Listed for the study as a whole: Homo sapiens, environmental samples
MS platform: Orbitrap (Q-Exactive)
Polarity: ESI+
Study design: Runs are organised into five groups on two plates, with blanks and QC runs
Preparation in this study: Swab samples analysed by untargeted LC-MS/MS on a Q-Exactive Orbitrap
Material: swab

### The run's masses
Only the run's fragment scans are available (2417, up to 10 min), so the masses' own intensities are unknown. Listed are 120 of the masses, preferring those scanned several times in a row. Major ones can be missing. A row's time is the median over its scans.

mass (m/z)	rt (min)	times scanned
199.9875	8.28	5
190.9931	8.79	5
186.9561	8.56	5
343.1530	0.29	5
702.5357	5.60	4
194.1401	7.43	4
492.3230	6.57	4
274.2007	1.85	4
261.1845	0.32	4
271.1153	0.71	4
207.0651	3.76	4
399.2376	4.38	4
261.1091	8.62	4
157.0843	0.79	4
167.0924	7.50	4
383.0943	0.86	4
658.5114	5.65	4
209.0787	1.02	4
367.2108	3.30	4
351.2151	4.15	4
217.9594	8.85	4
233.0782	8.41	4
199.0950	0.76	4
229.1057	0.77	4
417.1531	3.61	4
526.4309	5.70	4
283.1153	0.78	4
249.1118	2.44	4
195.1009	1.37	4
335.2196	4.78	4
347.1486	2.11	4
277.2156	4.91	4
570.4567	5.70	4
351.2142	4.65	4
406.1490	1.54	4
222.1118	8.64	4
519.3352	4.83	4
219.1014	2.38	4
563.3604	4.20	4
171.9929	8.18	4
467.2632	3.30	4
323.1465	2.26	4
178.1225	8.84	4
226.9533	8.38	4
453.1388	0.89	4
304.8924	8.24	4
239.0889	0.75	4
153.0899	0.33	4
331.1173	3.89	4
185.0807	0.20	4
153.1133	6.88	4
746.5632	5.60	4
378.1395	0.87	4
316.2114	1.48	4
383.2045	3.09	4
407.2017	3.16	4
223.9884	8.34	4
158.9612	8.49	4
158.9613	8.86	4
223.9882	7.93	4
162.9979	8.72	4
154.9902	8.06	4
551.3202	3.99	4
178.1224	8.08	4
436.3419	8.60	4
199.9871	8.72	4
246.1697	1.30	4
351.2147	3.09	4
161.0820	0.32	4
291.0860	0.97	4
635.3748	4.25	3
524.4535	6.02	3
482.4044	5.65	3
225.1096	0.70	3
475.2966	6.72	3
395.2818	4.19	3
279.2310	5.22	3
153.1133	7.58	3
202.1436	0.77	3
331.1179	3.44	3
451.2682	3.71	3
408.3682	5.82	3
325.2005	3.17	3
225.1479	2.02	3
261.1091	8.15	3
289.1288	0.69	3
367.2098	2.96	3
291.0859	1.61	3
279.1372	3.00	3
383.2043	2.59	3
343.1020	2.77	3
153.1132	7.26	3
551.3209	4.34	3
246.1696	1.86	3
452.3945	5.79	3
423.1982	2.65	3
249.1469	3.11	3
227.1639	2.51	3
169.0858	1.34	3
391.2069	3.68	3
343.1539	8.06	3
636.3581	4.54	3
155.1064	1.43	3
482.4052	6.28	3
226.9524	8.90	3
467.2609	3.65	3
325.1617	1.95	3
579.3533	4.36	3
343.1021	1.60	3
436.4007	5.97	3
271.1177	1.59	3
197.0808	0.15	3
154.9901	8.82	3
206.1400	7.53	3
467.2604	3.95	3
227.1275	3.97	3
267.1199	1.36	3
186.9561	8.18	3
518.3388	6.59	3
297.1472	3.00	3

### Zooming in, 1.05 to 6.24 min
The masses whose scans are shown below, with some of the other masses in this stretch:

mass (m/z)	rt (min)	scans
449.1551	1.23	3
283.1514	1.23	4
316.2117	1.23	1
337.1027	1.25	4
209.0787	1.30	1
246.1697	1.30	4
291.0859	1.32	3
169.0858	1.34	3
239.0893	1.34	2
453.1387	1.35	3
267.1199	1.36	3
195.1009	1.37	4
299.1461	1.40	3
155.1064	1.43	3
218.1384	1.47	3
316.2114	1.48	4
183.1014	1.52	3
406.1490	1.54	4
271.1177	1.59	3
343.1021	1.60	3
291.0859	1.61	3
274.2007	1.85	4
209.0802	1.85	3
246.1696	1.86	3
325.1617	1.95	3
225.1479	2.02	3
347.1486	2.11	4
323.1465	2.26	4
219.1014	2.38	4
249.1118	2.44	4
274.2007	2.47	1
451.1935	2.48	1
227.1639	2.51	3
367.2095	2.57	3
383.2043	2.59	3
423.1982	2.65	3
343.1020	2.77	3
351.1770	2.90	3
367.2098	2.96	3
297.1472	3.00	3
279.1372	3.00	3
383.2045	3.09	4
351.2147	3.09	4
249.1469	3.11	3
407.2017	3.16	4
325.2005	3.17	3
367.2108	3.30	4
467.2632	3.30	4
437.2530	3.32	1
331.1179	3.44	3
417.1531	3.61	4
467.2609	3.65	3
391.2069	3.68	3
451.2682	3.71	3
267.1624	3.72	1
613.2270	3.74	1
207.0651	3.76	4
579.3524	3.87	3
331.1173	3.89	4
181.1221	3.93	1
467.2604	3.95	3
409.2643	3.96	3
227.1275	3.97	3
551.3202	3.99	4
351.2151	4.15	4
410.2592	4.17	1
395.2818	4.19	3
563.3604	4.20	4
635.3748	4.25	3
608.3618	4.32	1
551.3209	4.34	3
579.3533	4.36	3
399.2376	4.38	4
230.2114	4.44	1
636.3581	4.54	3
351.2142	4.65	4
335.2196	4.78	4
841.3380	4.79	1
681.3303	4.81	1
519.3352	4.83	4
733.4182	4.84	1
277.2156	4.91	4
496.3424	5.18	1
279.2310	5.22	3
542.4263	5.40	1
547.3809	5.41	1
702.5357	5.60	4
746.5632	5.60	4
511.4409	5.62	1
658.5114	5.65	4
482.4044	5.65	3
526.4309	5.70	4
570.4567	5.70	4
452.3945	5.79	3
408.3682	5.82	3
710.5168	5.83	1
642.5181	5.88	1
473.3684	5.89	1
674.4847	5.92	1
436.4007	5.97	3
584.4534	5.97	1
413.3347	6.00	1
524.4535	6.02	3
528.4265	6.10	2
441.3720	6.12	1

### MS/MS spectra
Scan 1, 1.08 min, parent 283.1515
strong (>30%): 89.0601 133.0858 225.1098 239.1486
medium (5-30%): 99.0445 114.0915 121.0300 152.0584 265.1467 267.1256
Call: Low-mass fragments fit 114.0915 C6H12NO+, 99.0445 C5H7O2+, 89.0601 C4H9O2+.

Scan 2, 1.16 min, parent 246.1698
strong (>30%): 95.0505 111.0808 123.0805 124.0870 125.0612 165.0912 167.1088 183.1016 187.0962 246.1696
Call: Composition C12H24NO4+; not identified further.

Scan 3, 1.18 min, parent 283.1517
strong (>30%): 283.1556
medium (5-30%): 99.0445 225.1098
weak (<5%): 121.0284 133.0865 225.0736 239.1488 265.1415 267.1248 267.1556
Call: Precursor loses H2O to 265.1415. Low-mass fragments fit 99.0445 C5H7O2+.

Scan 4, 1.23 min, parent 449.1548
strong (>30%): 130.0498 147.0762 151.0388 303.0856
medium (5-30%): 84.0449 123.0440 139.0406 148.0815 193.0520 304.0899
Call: Ion C21H25N2O9+, likely [M+H]+ of C21H24N2O9; structure open.
Ranked candidates for C21H24N2O9 [M+H]+:
- NC(=O)CCC(NCc1c(O)cc(O)c2c1OC(c1ccc(O)c(O)c1)C(O)C2)C(=O)O (in silico) (0.15)
- none of these (0.85)
Peaks:
- 84.0449 = C4H6NO+
- 123.0440 = C7H7O2+
- 130.0498 = C5H8NO3+
- 147.0762 = C5H11N2O3+
- 151.0388 = C8H7O3+
- 303.0856 = C16H15O6+

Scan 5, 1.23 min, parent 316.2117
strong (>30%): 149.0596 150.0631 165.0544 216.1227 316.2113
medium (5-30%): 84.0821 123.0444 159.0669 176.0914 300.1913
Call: Tentative composition C16H30NO5+.
Ranked candidates for C16H29NO5 [M+H]+:
- COC(=O)CCC(=O)OCCN1C(C)(C)CC(O)CC1(C)C (0.42)
- none of these (0.58)
Peaks:
- 123.0444 = C7H7O2+
- 149.0596 = C9H9O2+
- 159.0669 = C10H9NO+•
- 165.0544 = C9H9O3+
- 176.0914 = C7H14NO4+
- 216.1227 = C10H18NO4+
- 316.2113 = C16H30NO5+ precursor

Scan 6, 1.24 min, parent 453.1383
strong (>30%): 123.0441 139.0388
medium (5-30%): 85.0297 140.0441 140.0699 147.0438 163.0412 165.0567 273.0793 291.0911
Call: Tentatively Catechin 7-O-glucopyranoside, OCC1OC(Oc2cc(O)c3c(c2)OC(c2ccc(O)c(O)c2)C(O)C3)C(O)C(O)C1O or a related isomer (C21H24O11, [M+H]+). Likely class: Flavonoids. A better scan would help confirm this.
Ranked candidates for C21H24O11 [M+H]+:
- Catechin 7-O-glucopyranoside, OCC1OC(Oc2cc(O)c3c(c2)OC(c2ccc(O)c(O)c2)C(O)C3)C(O)C(O)C1O (0.16)
- Catechin-5-O-glucoside, OCC1OC(Oc2cc(O)cc3c2CC(O)C(c2ccc(O)c(O)c2)O3)C(O)C(O)C1O (0.10)
- Catechin 3-O-glucose, OCC1OC(OC2Cc3c(O)cc(O)cc3OC2c2ccc(O)c(O)c2)C(O)C(O)C1O (0.06)
- Catechin 3'-glucoside, OCC1OC(Oc2cc(C3Oc4cc(O)cc(O)c4CC3O)ccc2O)C(O)C(O)C1O (0.04)
- Catechin 4'-O-glucopyranoside, OCC1OC(Oc2ccc(C3Oc4cc(O)cc(O)c4CC3O)cc2O)C(O)C(O)C1O (0.03)
- none of these (0.61)
Peaks:
- 123.0441 = C7H7O2+
- 139.0388 = C7H7O3+
- 147.0438 = C9H7O2+

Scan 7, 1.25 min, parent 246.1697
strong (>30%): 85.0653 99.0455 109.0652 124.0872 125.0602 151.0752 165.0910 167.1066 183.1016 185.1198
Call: Tentative composition C12H24NO4+.

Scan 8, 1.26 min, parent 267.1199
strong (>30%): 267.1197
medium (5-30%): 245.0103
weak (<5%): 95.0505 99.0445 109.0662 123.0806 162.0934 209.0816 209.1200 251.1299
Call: Tentative composition C12H20NaO5+.

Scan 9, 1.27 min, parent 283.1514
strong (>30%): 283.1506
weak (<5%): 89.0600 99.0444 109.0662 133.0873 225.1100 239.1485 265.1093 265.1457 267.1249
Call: Tentative composition C13H24NaO5+.

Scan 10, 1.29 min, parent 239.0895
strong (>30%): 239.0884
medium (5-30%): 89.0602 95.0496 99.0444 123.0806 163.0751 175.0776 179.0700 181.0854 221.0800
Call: Ion C10H16NaO5+, likely [M+Na]+ of C10H16O5; structure open. A better scan would help confirm this.
Peaks:
- 89.0602 = C4H9O2+
- 95.0496 = C6H7O+
- 99.0444 = C5H7O2+
- 163.0751 = C10H11O2+
- 179.0700 = C10H11O3+
- 181.0854 = C10H13O3+
- 239.0884 = C10H16NaO5+ precursor

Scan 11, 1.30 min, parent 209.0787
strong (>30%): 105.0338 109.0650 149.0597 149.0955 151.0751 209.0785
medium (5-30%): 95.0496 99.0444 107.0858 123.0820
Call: Ion C9H14NaO4+, likely [M+Na]+ of C9H14O4; structure open. A better scan would help confirm this.
Peaks:
- 95.0496 = C6H7O+
- 99.0444 = C5H7O2+
- 105.0338 = C7H5O+
- 107.0858 = C8H11+
- 109.0650 = C7H9O+
- 149.0597 = C9H9O2+
- 151.0751 = C9H11O2+
- 209.0785 = C9H14NaO4+ precursor

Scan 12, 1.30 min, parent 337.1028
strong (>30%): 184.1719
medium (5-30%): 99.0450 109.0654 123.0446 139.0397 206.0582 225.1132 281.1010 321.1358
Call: Low-mass fragments fit 139.0397 C7H7O3+, 123.0446 C7H7O2+, 109.0654 C7H9O+.

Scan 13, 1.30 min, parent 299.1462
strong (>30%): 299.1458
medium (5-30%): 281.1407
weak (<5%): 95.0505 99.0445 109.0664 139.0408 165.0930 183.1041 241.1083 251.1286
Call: Tentative composition C13H24NaO6+. A better scan would help confirm this.

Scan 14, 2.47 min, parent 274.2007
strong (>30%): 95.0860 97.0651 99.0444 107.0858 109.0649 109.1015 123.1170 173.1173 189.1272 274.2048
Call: Composition C14H28NO4+; not identified further.
Peaks:
- 95.0860 = C7H11+
- 97.0651 = C6H9O+
- 99.0444 = C5H7O2+
- 107.0858 = C8H11+
- 109.0649 = C7H9O+
- 109.1015 = C8H13+
- 123.1170 = C9H15+
- 173.1173 = C9H17O3+
- 189.1272 = C13H17O+

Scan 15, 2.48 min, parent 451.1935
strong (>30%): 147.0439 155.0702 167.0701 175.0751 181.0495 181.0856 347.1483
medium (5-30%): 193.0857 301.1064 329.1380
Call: Ion C23H31O9+, likely [M+H]+ of C23H30O9; structure open.
Peaks:
- 147.0439 = C9H7O2+
- 155.0702 = C8H11O3+
- 167.0701 = C9H11O3+
- 175.0751 = C11H11O2+
- 181.0495 = C9H9O4+
- 181.0856 = C10H13O3+
- 193.0857 = C11H13O3+
- 301.1064 = C17H17O5+
- 329.1380 = C19H21O5+
- 347.1483 = C19H23O6+

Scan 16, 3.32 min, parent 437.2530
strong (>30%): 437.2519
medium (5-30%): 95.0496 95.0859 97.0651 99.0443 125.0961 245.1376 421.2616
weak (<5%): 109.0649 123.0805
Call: Formula only (level 4): ion C24H37O7+; adduct uncertain.
Peaks:
- 95.0496 = C6H7O+
- 95.0859 = C7H11+
- 97.0651 = C6H9O+
- 99.0443 = C5H7O2+
- 109.0649 = C7H9O+
- 245.1376 = C12H21O5+
- 437.2519 = C24H37O7+ precursor

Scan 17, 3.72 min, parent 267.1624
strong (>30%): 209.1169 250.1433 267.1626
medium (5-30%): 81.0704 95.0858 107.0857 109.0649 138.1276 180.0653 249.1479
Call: Low-mass fragments fit 138.1276 C9H16N+, 107.0857 C8H11+, 95.0858 C7H11+, 81.0704 C6H9+.

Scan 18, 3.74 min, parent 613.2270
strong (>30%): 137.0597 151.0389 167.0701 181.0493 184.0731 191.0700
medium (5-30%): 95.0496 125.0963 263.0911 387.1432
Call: Formula only (level 4): C32H36O12, [M+H]+.
Peaks:
- 95.0496 = C6H7O+
- 137.0597 = C8H9O2+
- 151.0389 = C8H7O3+
- 167.0701 = C9H11O3+
- 181.0493 = C9H9O4+
- 191.0700 = C11H11O3+
- 263.0911 = C14H15O5+
- 387.1432 = C21H23O7+

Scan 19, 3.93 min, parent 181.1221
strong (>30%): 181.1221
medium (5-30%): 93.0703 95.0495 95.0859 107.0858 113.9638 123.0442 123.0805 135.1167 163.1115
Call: Composition C11H17O2+; not identified further.
Peaks:
- 93.0703 = C7H9+ (C4H8O2 lost)
- 95.0495 = C6H7O+ (C5H10O lost)
- 95.0859 = C7H11+ (C4H6O2 lost)
- 107.0858 = C8H11+ (C3H6O2 lost)
- 123.0442 = C7H7O2+ (C4H10 lost)
- 135.1167 = C10H15+ (CH2O2 lost)
- 163.1115 = C11H15O+ (H2O lost)
- 181.1221 = C11H17O2+ precursor

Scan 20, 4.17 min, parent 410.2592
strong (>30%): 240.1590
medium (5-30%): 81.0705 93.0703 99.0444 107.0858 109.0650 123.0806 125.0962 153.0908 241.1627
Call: Low-mass fragments fit 109.0650 C7H9O+, 107.0858 C8H11+, 99.0444 C5H7O2+, 93.0703 C7H9+, 81.0705 C6H9+.

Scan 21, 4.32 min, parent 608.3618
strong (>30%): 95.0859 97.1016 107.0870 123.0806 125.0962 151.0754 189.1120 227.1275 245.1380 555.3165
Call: Composition C29H54NO12+; not identified further.
Peaks:
- 95.0859 = C7H11+
- 97.1016 = C7H13+
- 151.0754 = C9H11O2+
- 189.1120 = C9H17O4+
- 227.1275 = C12H19O4+
- 245.1380 = C12H21O5+
- 555.3165 = C29H47O10+ (2 H2O + NH3 lost)

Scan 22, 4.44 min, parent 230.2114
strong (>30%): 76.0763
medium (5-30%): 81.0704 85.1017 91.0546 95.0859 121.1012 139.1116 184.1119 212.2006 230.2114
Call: Ion C13H28NO2+, likely [M+H]+ of C13H27NO2; structure open. Likely class: Fatty Acyls.
Ranked candidates for C13H27NO2 [M+H]+:
- N-(2-hydroxypropyl)decanamide, CCCCCCCCCC(=O)NCC(C)O (0.38)
- none of these (0.62)
Peaks:
- 76.0763 = C3H10NO+
- 81.0704 = C6H9+
- 85.1017 = C6H13+
- 91.0546 = C7H7+
- 95.0859 = C7H11+
- 212.2006 = C13H26NO+ (H2O lost)
- 230.2114 = C13H28NO2+ precursor

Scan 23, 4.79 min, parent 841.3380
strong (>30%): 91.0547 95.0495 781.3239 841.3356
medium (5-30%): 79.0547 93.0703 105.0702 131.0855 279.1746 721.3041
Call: Low-mass fragments fit 131.0855 C10H11+, 105.0702 C8H9+, 95.0495 C6H7O+, 93.0703 C7H9+, 91.0547 C7H7+, 79.0547 C6H7+.

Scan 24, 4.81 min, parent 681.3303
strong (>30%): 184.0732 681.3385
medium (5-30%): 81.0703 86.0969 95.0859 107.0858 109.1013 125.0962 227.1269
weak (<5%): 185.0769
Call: Formula C37H41FN8O4 ([M+H]+), rings plus double bonds: 21. No structure assigned.
Peaks:
- 81.0703 = C6H9+
- 86.0969 = C5H12N+
- 95.0859 = C7H11+
- 109.1013 = C8H13+
- 681.3385 = C37H42FN8O4+ precursor

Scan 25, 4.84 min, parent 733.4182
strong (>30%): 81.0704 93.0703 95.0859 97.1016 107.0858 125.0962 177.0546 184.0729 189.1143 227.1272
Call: Low-mass fragments fit 107.0858 C8H11+, 97.1016 C7H13+, 95.0859 C7H11+, 93.0703 C7H9+, 81.0704 C6H9+.

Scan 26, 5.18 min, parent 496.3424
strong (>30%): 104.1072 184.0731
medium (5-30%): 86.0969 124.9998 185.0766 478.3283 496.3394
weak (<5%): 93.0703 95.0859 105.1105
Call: Composition C24H51NO7P+; not identified further. Likely class: Glycerophospholipids.
Peaks:
- 86.0969 = C5H12N+
- 104.1072 = C5H14NO+
- 124.9998 = C2H6O4P+
- 184.0731 = C5H15NO4P+
- 478.3283 = C24H49NO6P+ (H2O lost)
- 496.3394 = C24H51NO7P+ precursor

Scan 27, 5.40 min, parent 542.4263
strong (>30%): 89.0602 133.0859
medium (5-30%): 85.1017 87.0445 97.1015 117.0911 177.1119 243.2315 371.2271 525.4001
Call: Tentatively CCCCCCCCCCCOCCOCCOCCOCCOCCOCCOCCOCCO or a related isomer (C27H56O9, [M+NH4]+). Likely class: Organooxygen compounds.
Peaks:
- 85.1017 = C6H13+
- 87.0445 = C4H7O2+
- 89.0602 = C4H9O2+
- 97.1015 = C7H13+
- 117.0911 = C6H13O2+
- 177.1119 = C8H17O4+
- 243.2315 = C15H31O2+
- 371.2271 = C16H35O9+
- 525.4001 = C27H57O9+ (NH3 lost)

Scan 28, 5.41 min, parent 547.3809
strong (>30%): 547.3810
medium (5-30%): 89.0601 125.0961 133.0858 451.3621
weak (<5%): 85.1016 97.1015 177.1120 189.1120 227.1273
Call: Appears at about the same time as scan 27, and the two masses fit one molecule, C27H56O9, as [M+NH4]+ there and [M+Na]+ here. The ion is then C27H56NaO9+.
Peaks:
- 85.1016 = C6H13+
- 89.0601 = C4H9O2+
- 97.1015 = C7H13+
- 177.1120 = C8H17O4+
- 189.1120 = C9H17O4+
- 227.1273 = C12H19O4+
- 451.3621 = C24H51O7+ (C3H5NaO2 lost)
- 547.3810 = C27H56NaO9+ precursor

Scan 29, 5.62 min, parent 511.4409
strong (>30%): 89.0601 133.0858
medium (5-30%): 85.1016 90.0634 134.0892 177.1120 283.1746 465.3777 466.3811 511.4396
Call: Low-mass fragments fit 89.0601 C4H9O2+, 85.1016 C6H13+.

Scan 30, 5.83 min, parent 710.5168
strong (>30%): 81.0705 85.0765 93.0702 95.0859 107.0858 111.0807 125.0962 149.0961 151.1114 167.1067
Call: Ion C40H72NO9+, likely [M+NH4]+ of C40H68O9; structure open.
Peaks:
- 81.0705 = C6H9+
- 93.0702 = C7H9+
- 95.0859 = C7H11+
- 107.0858 = C8H11+
- 111.0807 = C7H11O+
- 151.1114 = C10H15O+
- 167.1067 = C10H15O2+

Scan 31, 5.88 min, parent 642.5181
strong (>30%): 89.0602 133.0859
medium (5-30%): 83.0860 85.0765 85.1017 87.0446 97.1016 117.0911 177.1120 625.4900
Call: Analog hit: Polidocanol | CCCCCCCCCCCCOCCOCCOCCOCCOCCOCCOCCOCCOCCO | [M+NH4]+ | delta +42.0470 | +C3H6. (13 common, 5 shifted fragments) That gives C33H68O10 ([M+NH4]+). The link is tentative.
Peaks:
- 83.0860 = C6H11+
- 85.1017 = C6H13+
- 87.0446 = C4H7O2+
- 89.0602 = C4H9O2+
- 97.1016 = C7H13+
- 117.0911 = C6H13O2+
- 177.1120 = C8H17O4+
- 625.4900 = C33H69O10+ (NH3 lost)

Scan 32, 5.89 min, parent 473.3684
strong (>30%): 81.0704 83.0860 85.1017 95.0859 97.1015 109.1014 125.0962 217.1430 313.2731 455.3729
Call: Low-mass fragments fit 109.1014 C8H13+, 97.1015 C7H13+, 95.0859 C7H11+, 85.1017 C6H13+, 83.0860 C6H11+, 81.0704 C6H9+.

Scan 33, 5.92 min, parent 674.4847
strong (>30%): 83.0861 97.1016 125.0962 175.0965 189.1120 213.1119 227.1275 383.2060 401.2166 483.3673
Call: Composition C36H68NO10+; not identified further. Likely class: Glycerolipids.
Peaks:
- 83.0861 = C6H11+
- 97.1016 = C7H13+
- 175.0965 = C8H15O4+
- 189.1120 = C9H17O4+
- 213.1119 = C11H17O4+
- 227.1275 = C12H19O4+
- 401.2166 = C20H33O8+
- 483.3673 = C28H51O6+

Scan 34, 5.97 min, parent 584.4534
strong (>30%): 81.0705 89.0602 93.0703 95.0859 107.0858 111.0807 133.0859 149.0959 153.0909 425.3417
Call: Composition C33H62NO7+; not identified further.
Peaks:
- 81.0705 = C6H9+
- 93.0703 = C7H9+
- 95.0859 = C7H11+
- 107.0858 = C8H11+
- 111.0807 = C7H11O+

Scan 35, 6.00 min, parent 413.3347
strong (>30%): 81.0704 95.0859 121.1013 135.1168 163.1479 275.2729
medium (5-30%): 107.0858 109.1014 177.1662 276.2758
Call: Low-mass fragments fit 163.1479 C12H19+, 135.1168 C10H15+, 109.1014 C8H13+, 107.0858 C8H11+, 95.0859 C7H11+, 81.0704 C6H9+.

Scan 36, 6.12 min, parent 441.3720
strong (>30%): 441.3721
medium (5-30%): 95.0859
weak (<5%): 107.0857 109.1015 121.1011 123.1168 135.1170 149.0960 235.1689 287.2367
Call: Level 2: 11-oxo-alpha-amyrin | C30H48O2 | [M+H]+ | CC1CCC2(C)CCC3(C)C(=CC(=O)C4C5(C)CCC(O)C(C)(C)C5CCC43C)C2C1C. Class: Lipids and lipid-like molecules > Prenol lipids.
Peaks:
- 95.0859 = C7H11+
- 107.0857 = C8H11+
- 109.1015 = C8H13+
- 123.1168 = C9H15+
- 135.1170 = C10H15+
- 235.1689 = C15H23O2+
- 287.2367 = C20H31O+
- 441.3721 = C30H49O2+ precursor

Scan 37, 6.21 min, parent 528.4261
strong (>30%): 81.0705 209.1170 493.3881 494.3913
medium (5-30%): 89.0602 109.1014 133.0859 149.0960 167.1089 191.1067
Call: Ion C30H58NO6+, likely [M+NH4]+ of C30H54O6; structure open.
Peaks:
- 81.0705 = C6H9+
- 109.1014 = C8H13+
- 191.1067 = C12H15O2+
- 209.1170 = C12H17O3+
- 493.3881 = C30H53O5+ (H2O + NH3 lost)

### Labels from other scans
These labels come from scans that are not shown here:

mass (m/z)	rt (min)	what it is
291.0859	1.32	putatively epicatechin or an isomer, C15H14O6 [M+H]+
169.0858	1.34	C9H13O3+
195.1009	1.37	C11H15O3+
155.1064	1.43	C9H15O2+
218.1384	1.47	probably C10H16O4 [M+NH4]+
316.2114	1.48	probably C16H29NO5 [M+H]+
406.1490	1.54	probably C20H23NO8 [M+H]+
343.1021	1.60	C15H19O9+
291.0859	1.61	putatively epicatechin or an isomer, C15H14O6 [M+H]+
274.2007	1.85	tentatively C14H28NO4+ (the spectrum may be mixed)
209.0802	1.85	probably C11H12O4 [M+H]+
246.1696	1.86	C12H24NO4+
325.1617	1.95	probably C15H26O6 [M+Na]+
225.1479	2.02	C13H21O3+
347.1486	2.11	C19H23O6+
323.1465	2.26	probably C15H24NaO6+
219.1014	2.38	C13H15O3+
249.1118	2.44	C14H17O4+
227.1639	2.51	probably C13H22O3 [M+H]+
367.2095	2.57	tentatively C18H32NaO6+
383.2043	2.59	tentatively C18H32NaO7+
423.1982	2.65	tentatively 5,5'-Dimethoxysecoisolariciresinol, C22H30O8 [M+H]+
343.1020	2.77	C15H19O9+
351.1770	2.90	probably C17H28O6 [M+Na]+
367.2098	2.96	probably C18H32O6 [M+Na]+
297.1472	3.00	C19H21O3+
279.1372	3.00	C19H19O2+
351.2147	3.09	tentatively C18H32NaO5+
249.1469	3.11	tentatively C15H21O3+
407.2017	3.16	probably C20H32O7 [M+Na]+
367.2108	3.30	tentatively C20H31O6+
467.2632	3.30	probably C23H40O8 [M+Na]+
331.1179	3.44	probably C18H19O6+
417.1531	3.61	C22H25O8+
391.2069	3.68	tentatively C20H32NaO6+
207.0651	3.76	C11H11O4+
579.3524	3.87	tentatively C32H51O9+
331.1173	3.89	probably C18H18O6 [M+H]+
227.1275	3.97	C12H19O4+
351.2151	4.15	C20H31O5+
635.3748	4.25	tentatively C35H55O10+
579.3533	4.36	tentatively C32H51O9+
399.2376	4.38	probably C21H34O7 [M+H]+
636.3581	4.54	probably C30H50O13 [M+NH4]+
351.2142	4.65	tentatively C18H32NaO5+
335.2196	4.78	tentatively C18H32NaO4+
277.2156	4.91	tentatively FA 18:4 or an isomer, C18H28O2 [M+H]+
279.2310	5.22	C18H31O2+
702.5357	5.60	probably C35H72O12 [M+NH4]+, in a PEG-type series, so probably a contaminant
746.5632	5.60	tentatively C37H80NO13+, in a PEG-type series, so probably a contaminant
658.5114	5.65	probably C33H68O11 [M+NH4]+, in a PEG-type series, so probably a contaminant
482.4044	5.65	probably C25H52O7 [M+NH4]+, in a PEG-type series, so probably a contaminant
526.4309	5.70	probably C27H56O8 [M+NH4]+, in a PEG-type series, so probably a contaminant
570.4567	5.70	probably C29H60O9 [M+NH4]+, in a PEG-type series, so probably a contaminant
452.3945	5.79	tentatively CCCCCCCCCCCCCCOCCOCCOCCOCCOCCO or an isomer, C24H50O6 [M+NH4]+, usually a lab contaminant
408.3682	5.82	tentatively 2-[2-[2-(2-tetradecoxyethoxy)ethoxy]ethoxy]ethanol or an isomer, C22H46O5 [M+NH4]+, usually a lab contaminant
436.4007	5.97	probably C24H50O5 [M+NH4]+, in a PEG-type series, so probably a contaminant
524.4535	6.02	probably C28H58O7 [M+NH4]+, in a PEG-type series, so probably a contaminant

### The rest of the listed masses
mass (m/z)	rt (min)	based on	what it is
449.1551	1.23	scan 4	probably C21H24N2O9 [M+H]+
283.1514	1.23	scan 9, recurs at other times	tentatively C13H24NaO5+ (perhaps background, or a peak's tail)
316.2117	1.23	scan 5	tentatively C16H30NO5+
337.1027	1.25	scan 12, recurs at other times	unassigned (perhaps background, or a peak's tail)
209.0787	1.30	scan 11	probably C9H14O4 [M+Na]+
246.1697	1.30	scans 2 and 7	probably C12H24NO4+
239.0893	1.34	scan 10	probably C10H16O5 [M+Na]+
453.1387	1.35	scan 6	tentatively Catechin 7-O-glucopyranoside or an isomer, C21H24O11 [M+H]+
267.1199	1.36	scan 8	tentatively C12H20NaO5+
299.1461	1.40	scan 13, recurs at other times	tentatively C13H24NaO6+ (perhaps background, or a peak's tail)
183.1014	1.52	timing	probably [M+H-H2O]+ of the molecule that gives 218.1384 (C10H16O4)
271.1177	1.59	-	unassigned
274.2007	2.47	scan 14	C14H28NO4+
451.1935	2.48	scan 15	probably C23H30O9 [M+H]+
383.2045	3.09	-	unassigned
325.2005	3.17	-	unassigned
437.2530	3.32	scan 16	C24H37O7+
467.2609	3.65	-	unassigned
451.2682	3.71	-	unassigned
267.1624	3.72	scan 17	unassigned
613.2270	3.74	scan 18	probably C32H36O12 [M+H]+
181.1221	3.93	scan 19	C11H17O2+
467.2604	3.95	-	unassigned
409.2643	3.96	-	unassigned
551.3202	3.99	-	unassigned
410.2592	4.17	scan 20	unassigned
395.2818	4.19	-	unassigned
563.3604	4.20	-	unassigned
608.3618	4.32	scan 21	C29H54NO12+
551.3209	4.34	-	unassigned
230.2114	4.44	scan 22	probably C13H27NO2 [M+H]+
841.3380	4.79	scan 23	unassigned
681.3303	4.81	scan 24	probably C37H41FN8O4 [M+H]+
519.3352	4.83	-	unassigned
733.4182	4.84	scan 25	unassigned
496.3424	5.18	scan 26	C24H51NO7P+
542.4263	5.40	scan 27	tentatively CCCCCCCCCCCOCCOCCOCCOCCOCCOCCOCCOCCO or an isomer, C27H56O9 [M+NH4]+, usually a lab contaminant
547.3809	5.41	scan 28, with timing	probably [M+Na]+ of the molecule that gives 542.4263 (tentatively CCCCCCCCCCCOCCOCCOCCOCCOCCOCCOCCOCCO or an isomer), usually a lab contaminant
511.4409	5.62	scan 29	unassigned
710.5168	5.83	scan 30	probably C40H68O9 [M+NH4]+
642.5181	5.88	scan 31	probably C33H68O10 [M+NH4]+
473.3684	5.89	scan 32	unassigned
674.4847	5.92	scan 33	C36H68NO10+
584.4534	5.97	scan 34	C33H62NO7+
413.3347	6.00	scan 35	unassigned
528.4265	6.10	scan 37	probably C30H54O6 [M+NH4]+
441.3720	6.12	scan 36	putatively 11-oxo-alpha-amyrin, C30H48O2 [M+H]+

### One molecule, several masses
- At 1.47 min, 2 masses probably come from one molecule, C10H16O4: 218.1384 [M+NH4]+ and 183.1014 [M+H-H2O]+.
- At 5.40 min, 2 masses probably come from one molecule, tentatively CCCCCCCCCCCOCCOCCOCCOCCOCCOCCOCCOCCO or an isomer (C27H56O9), usually a lab contaminant: 542.4263 [M+NH4]+ and 547.3809 [M+Na]+.